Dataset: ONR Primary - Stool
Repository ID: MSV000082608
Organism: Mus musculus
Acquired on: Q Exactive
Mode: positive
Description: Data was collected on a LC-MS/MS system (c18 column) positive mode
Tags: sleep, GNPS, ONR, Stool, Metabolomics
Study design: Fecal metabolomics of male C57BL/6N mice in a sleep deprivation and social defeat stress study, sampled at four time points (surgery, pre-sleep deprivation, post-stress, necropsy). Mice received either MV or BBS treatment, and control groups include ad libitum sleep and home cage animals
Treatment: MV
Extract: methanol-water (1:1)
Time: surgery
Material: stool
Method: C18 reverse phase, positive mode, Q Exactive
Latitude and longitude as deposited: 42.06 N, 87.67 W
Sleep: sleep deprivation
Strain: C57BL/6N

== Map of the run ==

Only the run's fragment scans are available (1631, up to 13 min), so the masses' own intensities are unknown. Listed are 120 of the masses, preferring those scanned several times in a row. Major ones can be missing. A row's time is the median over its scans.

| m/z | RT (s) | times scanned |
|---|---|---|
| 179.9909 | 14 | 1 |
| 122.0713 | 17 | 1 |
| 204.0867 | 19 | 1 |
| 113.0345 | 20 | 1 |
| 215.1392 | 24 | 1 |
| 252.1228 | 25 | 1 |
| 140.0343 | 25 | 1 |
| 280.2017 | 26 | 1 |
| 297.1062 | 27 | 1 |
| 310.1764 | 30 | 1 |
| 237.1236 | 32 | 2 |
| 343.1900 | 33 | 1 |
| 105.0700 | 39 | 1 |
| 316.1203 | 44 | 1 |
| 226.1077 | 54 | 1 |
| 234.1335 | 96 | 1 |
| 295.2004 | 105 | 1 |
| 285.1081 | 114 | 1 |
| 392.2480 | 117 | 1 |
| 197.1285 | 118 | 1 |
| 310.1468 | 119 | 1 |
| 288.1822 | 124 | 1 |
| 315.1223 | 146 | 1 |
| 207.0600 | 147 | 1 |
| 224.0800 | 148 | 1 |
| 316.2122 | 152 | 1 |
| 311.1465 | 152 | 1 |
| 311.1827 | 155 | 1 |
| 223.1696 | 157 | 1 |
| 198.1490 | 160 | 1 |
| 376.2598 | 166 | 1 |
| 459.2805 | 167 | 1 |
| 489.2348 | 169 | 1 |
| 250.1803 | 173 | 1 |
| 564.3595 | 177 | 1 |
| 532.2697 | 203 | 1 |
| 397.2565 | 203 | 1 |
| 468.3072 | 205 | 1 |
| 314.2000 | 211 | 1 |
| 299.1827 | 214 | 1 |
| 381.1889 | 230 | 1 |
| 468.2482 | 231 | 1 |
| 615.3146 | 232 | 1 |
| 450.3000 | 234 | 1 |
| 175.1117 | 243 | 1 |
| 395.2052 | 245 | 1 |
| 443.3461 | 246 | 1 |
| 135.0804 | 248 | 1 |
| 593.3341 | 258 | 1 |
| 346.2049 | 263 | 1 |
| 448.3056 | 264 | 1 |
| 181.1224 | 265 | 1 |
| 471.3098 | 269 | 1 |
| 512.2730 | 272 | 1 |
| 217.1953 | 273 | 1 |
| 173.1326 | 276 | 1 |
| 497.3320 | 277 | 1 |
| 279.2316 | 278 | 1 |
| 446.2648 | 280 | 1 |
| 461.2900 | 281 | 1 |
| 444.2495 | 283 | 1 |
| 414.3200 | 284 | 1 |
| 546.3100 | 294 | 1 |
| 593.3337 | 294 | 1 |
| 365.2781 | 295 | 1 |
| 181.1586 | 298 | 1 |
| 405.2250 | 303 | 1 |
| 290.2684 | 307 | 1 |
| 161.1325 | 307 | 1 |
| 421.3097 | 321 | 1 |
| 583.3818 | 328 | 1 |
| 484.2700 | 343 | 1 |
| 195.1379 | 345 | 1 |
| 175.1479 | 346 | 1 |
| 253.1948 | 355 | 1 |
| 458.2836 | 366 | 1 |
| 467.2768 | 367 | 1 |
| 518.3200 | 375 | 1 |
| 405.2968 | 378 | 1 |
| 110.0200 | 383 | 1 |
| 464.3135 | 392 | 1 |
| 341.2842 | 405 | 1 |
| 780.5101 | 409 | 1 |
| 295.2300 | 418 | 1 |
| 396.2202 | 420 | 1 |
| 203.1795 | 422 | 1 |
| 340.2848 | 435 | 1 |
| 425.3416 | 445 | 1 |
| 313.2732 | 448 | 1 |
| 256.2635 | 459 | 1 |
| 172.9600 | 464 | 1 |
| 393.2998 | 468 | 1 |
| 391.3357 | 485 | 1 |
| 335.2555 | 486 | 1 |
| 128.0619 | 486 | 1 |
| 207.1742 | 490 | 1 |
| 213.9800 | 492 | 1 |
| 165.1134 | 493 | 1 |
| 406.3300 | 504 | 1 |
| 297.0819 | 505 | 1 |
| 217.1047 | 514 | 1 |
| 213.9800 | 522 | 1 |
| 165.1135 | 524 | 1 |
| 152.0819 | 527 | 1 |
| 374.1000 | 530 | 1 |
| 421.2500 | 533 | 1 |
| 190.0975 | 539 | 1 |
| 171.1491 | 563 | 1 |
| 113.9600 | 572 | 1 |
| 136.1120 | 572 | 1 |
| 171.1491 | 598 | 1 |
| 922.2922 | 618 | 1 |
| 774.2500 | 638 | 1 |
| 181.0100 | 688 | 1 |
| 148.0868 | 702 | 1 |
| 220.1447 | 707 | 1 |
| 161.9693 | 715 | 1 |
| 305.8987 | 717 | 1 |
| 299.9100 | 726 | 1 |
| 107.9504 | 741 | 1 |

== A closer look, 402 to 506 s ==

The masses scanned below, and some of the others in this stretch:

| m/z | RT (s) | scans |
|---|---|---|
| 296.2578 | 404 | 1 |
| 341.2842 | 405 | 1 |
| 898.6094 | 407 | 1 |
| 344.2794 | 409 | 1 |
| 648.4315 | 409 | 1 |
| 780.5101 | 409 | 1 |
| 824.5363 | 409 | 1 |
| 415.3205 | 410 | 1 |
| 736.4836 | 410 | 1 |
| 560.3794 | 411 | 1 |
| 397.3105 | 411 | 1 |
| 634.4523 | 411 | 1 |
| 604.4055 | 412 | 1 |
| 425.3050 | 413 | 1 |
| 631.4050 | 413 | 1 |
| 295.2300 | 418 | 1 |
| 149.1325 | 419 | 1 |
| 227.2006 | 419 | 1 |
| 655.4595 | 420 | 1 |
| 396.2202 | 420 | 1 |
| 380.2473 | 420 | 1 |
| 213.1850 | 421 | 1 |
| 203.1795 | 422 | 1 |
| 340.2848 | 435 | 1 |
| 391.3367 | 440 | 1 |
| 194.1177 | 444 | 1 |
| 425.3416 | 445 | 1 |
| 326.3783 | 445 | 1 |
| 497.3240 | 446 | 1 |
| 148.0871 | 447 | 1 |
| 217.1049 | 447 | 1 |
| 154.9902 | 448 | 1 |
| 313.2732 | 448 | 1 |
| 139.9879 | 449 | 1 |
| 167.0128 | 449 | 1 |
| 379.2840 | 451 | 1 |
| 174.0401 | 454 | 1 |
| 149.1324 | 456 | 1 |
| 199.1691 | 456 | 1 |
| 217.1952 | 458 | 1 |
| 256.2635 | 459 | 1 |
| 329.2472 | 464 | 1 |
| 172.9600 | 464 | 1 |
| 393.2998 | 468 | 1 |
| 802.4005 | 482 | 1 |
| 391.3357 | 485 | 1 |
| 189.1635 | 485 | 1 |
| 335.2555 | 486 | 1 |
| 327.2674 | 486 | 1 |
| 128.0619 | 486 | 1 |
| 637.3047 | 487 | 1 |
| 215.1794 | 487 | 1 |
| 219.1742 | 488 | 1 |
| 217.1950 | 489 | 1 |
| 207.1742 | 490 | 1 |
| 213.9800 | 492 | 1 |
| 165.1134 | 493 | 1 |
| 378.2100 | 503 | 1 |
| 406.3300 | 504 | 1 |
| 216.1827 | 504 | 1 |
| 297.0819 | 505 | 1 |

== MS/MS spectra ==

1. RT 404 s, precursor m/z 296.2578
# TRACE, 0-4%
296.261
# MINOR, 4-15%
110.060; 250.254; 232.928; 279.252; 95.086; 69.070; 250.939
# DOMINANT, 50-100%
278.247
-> The ion is C18H34NO2+. Estimated probability 0.99.
Annotated peaks: 69.070: C5H9+; 95.086: C7H11+; 110.060: C6H8NO+ (C12H26O lost); 250.254: C17H32N+ (CH2O2 lost); 278.247: C18H32NO+ (H2O lost); 296.261: C18H34NO2+ precursor

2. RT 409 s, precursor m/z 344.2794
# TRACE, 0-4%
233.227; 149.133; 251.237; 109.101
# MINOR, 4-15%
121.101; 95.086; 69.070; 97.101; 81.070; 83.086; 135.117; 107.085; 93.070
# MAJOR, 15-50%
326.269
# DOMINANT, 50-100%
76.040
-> The ion is C19H38NO4+. Estimated probability 1.00. Class: Carboxylic acids and derivatives.
Annotated peaks: 69.070: C5H9+; 76.040: C2H6NO2+; 81.070: C6H9+; 83.086: C6H11+; 93.070: C7H9+; 95.086: C7H11+; 97.101: C7H13+; 107.085: C8H11+; 121.101: C9H13+; 135.117: C10H15+; 326.269: C19H36NO3+ (H2O lost)

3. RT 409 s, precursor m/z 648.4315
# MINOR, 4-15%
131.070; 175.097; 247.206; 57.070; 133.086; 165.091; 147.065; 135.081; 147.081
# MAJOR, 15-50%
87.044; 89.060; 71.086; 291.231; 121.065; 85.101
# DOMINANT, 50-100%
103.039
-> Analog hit: Nonoxynol-9 | CCCCCCCCCc1ccc(OCCOCCOCCOCCOCCOCCOCCOCCOCCO)cc1 | [M+NH4]+ | delta +13.9793 | +O -H2. Ion C33H62NO11+, neutral C33H58O11. Probably CH2 oxidized to a carbonyl; the site is not known. Treat the relationship as a lead only.
Annotated peaks: 57.070: C4H9+; 71.086: C5H11+; 85.101: C6H13+; 87.044: C4H7O2+; 89.060: C4H9O2+; 103.039: C4H7O3+; 121.065: C8H9O+; 131.070: C6H11O3+; 133.086: C6H13O3+; 135.081: C9H11O+; 147.065: C6H11O4+; 147.081: C10H11O+; 165.091: C10H13O2+; 175.097: C8H15O4+; 247.206: C17H27O+

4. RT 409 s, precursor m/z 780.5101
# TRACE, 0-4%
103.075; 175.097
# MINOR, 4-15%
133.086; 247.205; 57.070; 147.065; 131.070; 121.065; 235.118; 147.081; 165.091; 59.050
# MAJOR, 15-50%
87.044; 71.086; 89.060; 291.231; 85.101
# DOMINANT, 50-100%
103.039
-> Likely formula C39H70O14 ([M+NH4]+, ion C39H74NO14+). Estimated probability 0.99. Class: Phenol ethers.
Ranked candidates for C39H70O14 [M+NH4]+: CCCCCCCCCc1ccc(OCCOCCOCCOCCOCCOCCOCCOCCOCCOCCOCCOCC(=O)O)cc1 0.43; CCC(C)CCC(CC)c1ccc(OCCOCCOCCOCCOCCOCCOCCOCCOCCOCCOCCOCC(=O)O)cc1 0.06; none of these 0.51
Annotated peaks: 57.070: C4H9+; 59.050: C3H7O+; 71.086: C5H11+; 85.101: C6H13+; 87.044: C4H7O2+; 89.060: C4H9O2+; 103.039: C4H7O3+; 121.065: C8H9O+; 131.070: C6H11O3+; 133.086: C6H13O3+; 147.065: C6H11O4+; 147.081: C10H11O+; 165.091: C10H13O2+; 235.118: C10H19O6+; 247.205: C17H27O+; 291.231: C19H31O2+

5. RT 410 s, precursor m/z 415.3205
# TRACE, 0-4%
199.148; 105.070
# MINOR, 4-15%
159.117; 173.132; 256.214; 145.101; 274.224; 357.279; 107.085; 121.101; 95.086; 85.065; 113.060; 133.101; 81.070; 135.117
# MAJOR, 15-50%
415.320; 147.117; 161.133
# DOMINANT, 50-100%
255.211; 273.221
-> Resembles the [M+H]+ spectrum of Tigogenin (CC1CCC2(OC1)OC1CC3C4CCC5CC(O)CCC5(C)C4CCC3(C)C1C2C, m/z 417.3363); the precursor differs by -H2. Formula C27H42O3, [M+H]+. Probably two fewer hydrogens (one more ring or double bond); the site is not known. The formula is firmer than the structure.
Annotated peaks: 81.070: C6H9+; 95.086: C7H11+; 105.070: C8H9+; 107.085: C8H11+; 121.101: C9H13+; 133.101: C10H13+; 135.117: C10H15+; 145.101: C11H13+; 147.117: C11H15+; 159.117: C12H15+; 161.133: C12H17+; 173.132: C13H17+; 199.148: C15H19+; 255.211: C19H27+ (C8H16O3 lost); 273.221: C19H29O+ (C8H14O2 lost); 415.320: C27H43O3+ precursor

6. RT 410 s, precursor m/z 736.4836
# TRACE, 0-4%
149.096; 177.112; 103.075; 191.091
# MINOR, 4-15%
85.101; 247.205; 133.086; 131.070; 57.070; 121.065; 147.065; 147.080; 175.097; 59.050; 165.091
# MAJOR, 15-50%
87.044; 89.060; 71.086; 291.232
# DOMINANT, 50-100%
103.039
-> Likely formula C37H66O13 ([M+NH4]+, ion C37H70NO13+). Estimated probability 1.00. Class: Phenol ethers.
Ranked candidates for C37H66O13 [M+NH4]+: CCCCCCCCCc1ccc(OCCOCCOCCOCCOCCOCCOCCOCCOCCOCCOCC(=O)O)cc1 0.45; CCC(C)CCC(CC)c1ccc(OCCOCCOCCOCCOCCOCCOCCOCCOCCOCCOCC(=O)O)cc1 0.07; none of these 0.48
Annotated peaks: 57.070: C4H9+; 59.050: C3H7O+; 71.086: C5H11+; 85.101: C6H13+; 87.044: C4H7O2+; 89.060: C4H9O2+; 103.039: C4H7O3+; 121.065: C8H9O+; 131.070: C6H11O3+; 133.086: C6H13O3+; 147.065: C6H11O4+; 147.080: C10H11O+; 165.091: C10H13O2+; 175.097: C8H15O4+; 247.205: C17H27O+; 291.232: C19H31O2+

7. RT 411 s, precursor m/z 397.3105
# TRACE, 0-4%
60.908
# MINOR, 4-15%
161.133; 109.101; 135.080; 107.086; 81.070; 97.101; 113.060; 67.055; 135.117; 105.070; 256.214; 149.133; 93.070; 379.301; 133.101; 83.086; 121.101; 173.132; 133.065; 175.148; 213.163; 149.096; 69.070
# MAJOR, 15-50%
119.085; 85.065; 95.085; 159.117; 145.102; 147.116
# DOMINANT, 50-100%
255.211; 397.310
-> Elutes with scan 5, and the two masses fit one molecule, C27H42O3, as [M+H]+ there and [M+H-H2O]+ here. So this ion is probably C27H41O2+.
Annotated peaks: 67.055: C5H7+; 69.070: C5H9+; 81.070: C6H9+; 83.086: C6H11+; 85.065: C5H9O+; 93.070: C7H9+; 95.085: C7H11+; 97.101: C7H13+; 105.070: C8H9+; 107.086: C8H11+; 109.101: C8H13+; 113.060: C6H9O2+; 119.085: C9H11+; 121.101: C9H13+; 133.065: C9H9O+; 133.101: C10H13+; 135.080: C9H11O+; 135.117: C10H15+; 145.102: C11H13+; 147.116: C11H15+; 149.096: C10H13O+; 149.133: C11H17+; 159.117: C12H15+; 161.133: C12H17+; 173.132: C13H17+; 175.148: C13H19+; 213.163: C16H21+ (C11H20O2 lost); 255.211: C19H27+ (C8H14O2 lost); 379.301: C27H39O+ (H2O lost); 397.310: C27H41O2+ precursor

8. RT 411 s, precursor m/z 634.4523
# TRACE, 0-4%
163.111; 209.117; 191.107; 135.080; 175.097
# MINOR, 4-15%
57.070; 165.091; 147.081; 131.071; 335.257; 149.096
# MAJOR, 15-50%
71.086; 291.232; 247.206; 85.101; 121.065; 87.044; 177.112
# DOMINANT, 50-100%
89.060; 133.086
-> C33H60O10, seen as [M+NH4]+. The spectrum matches Nonoxynol-9, CCCCCCCCCc1ccc(OCCOCCOCCOCCOCCOCCOCCOCCOCCO)cc1 (MSI level 2).
Annotated peaks: 57.070: C4H9+; 71.086: C5H11+; 85.101: C6H13+; 87.044: C4H7O2+; 89.060: C4H9O2+; 121.065: C8H9O+; 131.071: C6H11O3+; 133.086: C6H13O3+; 135.080: C9H11O+; 147.081: C10H11O+; 149.096: C10H13O+; 163.111: C11H15O+; 165.091: C10H13O2+; 175.097: C8H15O4+; 177.112: C8H17O4+; 191.107: C12H15O2+; 209.117: C12H17O3+; 247.206: C17H27O+; 291.232: C19H31O2+; 335.257: C21H35O3+

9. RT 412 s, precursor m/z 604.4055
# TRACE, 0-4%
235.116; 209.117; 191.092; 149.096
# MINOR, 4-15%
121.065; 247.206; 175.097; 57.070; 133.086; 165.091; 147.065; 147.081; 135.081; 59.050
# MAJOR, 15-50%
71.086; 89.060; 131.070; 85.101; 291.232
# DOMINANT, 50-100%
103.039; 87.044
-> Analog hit: Nonoxynol-9 | CCCCCCCCCc1ccc(OCCOCCOCCOCCOCCOCCOCCOCCOCCO)cc1 | [M+NH4]+ | delta -30.0470 | -C2H6. That gives C31H54O10 ([M+NH4]+). Treat the relationship as a lead only.
Annotated peaks: 57.070: C4H9+; 71.086: C5H11+; 85.101: C6H13+; 87.044: C4H7O2+; 89.060: C4H9O2+; 103.039: C4H7O3+; 121.065: C8H9O+; 131.070: C6H11O3+; 133.086: C6H13O3+; 135.081: C9H11O+; 147.065: C6H11O4+; 147.081: C10H11O+; 149.096: C10H13O+; 165.091: C10H13O2+; 175.097: C8H15O4+; 191.092: C8H15O5+; 209.117: C12H17O3+; 247.206: C17H27O+; 291.232: C19H31O2+

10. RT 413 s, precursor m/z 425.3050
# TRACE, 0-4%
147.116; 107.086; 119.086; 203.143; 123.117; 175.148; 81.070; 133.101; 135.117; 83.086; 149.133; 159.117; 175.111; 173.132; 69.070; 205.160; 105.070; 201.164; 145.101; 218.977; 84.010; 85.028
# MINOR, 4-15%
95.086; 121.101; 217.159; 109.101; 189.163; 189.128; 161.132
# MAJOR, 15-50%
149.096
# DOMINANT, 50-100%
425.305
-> The ion is C28H41O3+. Estimated probability 0.99.
Annotated peaks: 69.070: C5H9+; 81.070: C6H9+; 83.086: C6H11+; 85.028: C4H5O2+; 95.086: C7H11+; 105.070: C8H9+; 107.086: C8H11+; 109.101: C8H13+; 119.086: C9H11+; 121.101: C9H13+; 123.117: C9H15+; 133.101: C10H13+; 135.117: C10H15+; 145.101: C11H13+; 147.116: C11H15+; 149.096: C10H13O+; 149.133: C11H17+; 159.117: C12H15+; 161.132: C12H17+; 173.132: C13H17+; 175.111: C12H15O+; 175.148: C13H19+; 189.128: C13H17O+; 189.163: C14H21+; 201.164: C15H21+; 203.143: C14H19O+; 205.160: C14H21O+; 217.159: C15H21O+; 425.305: C28H41O3+ precursor

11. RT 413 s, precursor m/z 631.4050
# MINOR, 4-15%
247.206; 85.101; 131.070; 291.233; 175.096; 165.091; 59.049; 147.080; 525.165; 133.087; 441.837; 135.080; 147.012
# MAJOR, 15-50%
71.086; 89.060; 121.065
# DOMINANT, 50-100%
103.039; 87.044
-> Appears at about the same time as scan 3, and the two masses fit one molecule, C33H58O11, as [M+NH4]+ there and [M+H]+ here. The ion is then C33H59O11+.
Ranked candidates for C33H58O11 [M+H]+: CCCCCCCCCc1ccc(OCCOCCOCCOCCOCCOCCOCCOCCOCC(=O)O)cc1 (in silico) 0.20; none of these 0.80
Annotated peaks: 59.049: C3H7O+; 71.086: C5H11+; 85.101: C6H13+; 87.044: C4H7O2+; 89.060: C4H9O2+; 103.039: C4H7O3+; 121.065: C8H9O+; 131.070: C6H11O3+; 133.087: C6H13O3+; 135.080: C9H11O+; 147.080: C10H11O+; 165.091: C10H13O2+; 175.096: C8H15O4+; 247.206: C17H27O+; 291.233: C19H31O2+

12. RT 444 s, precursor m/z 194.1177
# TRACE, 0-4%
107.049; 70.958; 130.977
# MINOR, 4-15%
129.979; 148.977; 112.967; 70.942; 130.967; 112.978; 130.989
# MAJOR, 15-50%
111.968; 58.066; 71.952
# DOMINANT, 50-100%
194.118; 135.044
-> [M]+ of C11H16NO2; best candidate, uncertain: (4-carboxyphenyl)methyl-trimethylazanium, C[N+](C)(C)Cc1ccc(C(=O)O)cc1.

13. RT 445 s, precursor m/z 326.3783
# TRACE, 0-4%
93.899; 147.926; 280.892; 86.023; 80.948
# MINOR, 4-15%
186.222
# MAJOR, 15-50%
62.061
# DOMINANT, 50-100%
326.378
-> The ion is C22H48N+.

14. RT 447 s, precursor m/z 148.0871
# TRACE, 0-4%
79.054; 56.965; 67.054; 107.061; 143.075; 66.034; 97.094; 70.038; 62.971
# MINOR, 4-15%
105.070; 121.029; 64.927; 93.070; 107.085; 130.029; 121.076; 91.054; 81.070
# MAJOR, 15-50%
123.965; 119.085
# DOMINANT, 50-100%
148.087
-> Tentative composition C8H10N3+.

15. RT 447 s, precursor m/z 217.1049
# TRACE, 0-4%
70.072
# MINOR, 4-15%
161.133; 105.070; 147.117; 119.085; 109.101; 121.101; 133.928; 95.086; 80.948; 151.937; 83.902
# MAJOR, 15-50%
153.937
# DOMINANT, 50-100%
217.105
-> Reads as inorganic or metal-containing ion. A better scan would help confirm this. Estimated probability 0.78.

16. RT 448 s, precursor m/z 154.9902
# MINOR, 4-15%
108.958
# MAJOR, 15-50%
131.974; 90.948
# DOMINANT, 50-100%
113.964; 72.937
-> Reads as inorganic or metal-containing ion. Estimated probability 0.80.

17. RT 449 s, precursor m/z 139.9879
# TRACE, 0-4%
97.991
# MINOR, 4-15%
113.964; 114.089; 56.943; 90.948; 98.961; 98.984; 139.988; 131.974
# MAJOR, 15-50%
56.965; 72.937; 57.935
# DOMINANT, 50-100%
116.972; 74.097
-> Reads as inorganic or metal-containing ion. Estimated probability 0.80.

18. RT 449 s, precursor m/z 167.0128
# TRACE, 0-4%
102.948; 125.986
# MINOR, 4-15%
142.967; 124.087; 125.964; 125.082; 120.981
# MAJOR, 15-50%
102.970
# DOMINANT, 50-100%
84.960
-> Reads as inorganic or metal-containing ion. Estimated probability 0.80.

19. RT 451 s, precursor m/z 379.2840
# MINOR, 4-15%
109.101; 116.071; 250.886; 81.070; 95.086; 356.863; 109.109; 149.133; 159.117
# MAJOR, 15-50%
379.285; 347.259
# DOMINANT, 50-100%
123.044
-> Likely formula C23H38O4 ([M+H]+, ion C23H39O4+). Estimated probability 0.89.
Annotated peaks: 81.070: C6H9+; 95.086: C7H11+; 109.101: C8H13+; 123.044: C7H7O2+; 149.133: C11H17+; 159.117: C12H15+; 347.259: C22H35O3+ (CH4O lost); 379.285: C23H39O4+ precursor

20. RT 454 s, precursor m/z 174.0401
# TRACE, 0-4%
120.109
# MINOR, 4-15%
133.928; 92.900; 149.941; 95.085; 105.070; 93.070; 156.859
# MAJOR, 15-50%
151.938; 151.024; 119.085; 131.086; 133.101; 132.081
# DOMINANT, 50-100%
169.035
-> No confident match or formula.

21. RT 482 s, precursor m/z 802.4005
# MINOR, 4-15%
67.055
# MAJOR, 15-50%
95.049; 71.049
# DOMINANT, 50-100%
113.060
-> Fragments with one fitting formula: 113.060 C6H9O2+, 95.049 C6H7O+, 71.049 C4H7O+, 67.055 C5H7+.

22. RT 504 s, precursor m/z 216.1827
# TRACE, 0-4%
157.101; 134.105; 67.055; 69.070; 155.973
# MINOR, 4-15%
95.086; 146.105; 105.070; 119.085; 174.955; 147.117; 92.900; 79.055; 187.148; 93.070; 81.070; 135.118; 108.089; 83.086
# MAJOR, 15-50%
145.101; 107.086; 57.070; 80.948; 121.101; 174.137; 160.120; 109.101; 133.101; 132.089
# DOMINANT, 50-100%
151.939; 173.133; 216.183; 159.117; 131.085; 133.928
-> No annotation.

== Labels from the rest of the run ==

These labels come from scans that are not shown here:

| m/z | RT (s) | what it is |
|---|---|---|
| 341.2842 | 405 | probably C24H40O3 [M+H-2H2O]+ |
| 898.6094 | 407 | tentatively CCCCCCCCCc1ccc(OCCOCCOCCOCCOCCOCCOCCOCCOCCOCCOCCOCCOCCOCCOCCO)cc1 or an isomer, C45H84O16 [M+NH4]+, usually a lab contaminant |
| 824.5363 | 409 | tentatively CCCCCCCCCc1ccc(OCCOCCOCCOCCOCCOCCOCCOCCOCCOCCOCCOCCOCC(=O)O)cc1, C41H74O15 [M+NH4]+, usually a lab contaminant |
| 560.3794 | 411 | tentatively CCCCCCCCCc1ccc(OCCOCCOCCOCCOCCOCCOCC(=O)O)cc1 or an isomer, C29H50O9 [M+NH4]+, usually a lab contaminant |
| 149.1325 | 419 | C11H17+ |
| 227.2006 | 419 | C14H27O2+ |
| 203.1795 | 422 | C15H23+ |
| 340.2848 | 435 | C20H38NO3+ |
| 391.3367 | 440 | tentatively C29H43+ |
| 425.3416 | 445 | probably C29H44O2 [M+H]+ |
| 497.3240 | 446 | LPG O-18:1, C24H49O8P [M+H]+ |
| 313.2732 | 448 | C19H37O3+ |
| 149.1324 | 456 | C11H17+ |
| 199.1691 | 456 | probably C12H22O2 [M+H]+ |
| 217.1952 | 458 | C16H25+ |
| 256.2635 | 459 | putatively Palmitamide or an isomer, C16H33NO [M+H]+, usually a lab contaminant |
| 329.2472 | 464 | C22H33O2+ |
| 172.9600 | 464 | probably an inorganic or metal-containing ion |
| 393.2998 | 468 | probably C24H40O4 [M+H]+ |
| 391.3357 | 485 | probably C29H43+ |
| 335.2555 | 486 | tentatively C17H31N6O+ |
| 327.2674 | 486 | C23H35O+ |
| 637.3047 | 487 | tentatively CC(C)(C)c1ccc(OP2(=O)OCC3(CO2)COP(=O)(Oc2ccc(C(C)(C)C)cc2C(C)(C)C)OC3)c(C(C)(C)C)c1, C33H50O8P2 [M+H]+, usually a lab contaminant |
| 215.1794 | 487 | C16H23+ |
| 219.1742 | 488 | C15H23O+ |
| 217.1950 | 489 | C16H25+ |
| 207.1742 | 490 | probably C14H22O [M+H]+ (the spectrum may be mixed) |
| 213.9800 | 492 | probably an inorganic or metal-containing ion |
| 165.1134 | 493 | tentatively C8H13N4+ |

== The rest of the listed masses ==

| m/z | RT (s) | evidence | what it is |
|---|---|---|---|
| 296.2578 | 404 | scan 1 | C18H34NO2+ |
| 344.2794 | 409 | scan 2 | C19H38NO4+ |
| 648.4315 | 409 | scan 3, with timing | probably [M+NH4]+ of the molecule that gives 631.4050 (C33H58O11) |
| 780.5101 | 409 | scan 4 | probably C39H70O14 [M+NH4]+, in a PEG-type series, so probably a contaminant |
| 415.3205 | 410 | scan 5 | probably C27H42O3 [M+H]+ |
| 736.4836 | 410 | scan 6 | probably C37H66O13 [M+NH4]+, in a PEG-type series, so probably a contaminant |
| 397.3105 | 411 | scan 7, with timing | probably [M+H-H2O]+ of the molecule that gives 415.3205 (C27H42O3) |
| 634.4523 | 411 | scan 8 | putatively Nonoxynol-9, C33H60O10 [M+NH4]+, usually a lab contaminant |
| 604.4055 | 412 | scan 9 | probably C31H54O10 [M+NH4]+, in a PEG-type series, so probably a contaminant |
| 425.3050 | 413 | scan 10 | C28H41O3+ |
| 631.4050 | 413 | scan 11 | probably C33H58O11 [M+H]+ |
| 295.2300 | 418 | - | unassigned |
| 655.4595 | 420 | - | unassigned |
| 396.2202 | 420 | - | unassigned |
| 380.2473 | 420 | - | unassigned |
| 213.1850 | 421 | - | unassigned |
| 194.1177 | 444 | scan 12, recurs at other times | tentatively (4-carboxyphenyl)methyl-trimethylazanium, C11H16NO2 [M]+, usually a lab contaminant (perhaps background, or a peak's tail) |
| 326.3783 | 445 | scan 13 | probably C22H48N+ |
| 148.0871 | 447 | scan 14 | tentatively C8H10N3+ |
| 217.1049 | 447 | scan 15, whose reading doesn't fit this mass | unassigned |
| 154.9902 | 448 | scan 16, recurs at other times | probably an inorganic or metal-containing ion (perhaps background, or a peak's tail) |
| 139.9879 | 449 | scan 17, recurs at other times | probably an inorganic or metal-containing ion (perhaps background, or a peak's tail) |
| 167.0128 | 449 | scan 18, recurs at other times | probably an inorganic or metal-containing ion (perhaps background, or a peak's tail) |
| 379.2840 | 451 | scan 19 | probably C23H38O4 [M+H]+ |
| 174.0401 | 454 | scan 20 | unassigned |
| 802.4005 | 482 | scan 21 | unassigned |
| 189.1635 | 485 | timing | probably [M+H-H2O]+ of the molecule that gives 207.1742 (C14H22O) |
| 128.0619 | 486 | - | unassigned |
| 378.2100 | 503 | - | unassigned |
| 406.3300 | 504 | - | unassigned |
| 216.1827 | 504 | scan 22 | unassigned |
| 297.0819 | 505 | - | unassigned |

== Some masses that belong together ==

- At 410 s, 2 masses probably come from one molecule, C27H42O3: 415.3205 [M+H]+ and 397.3105 [M+H-H2O]+.
- At 413 s, 2 masses probably come from one molecule, C33H58O11: 631.4050 [M+H]+ and 648.4315 [M+NH4]+.
- At 490 s, 2 masses probably come from one molecule, C14H22O: 207.1742 [M+H]+ and 189.1635 [M+H-H2O]+.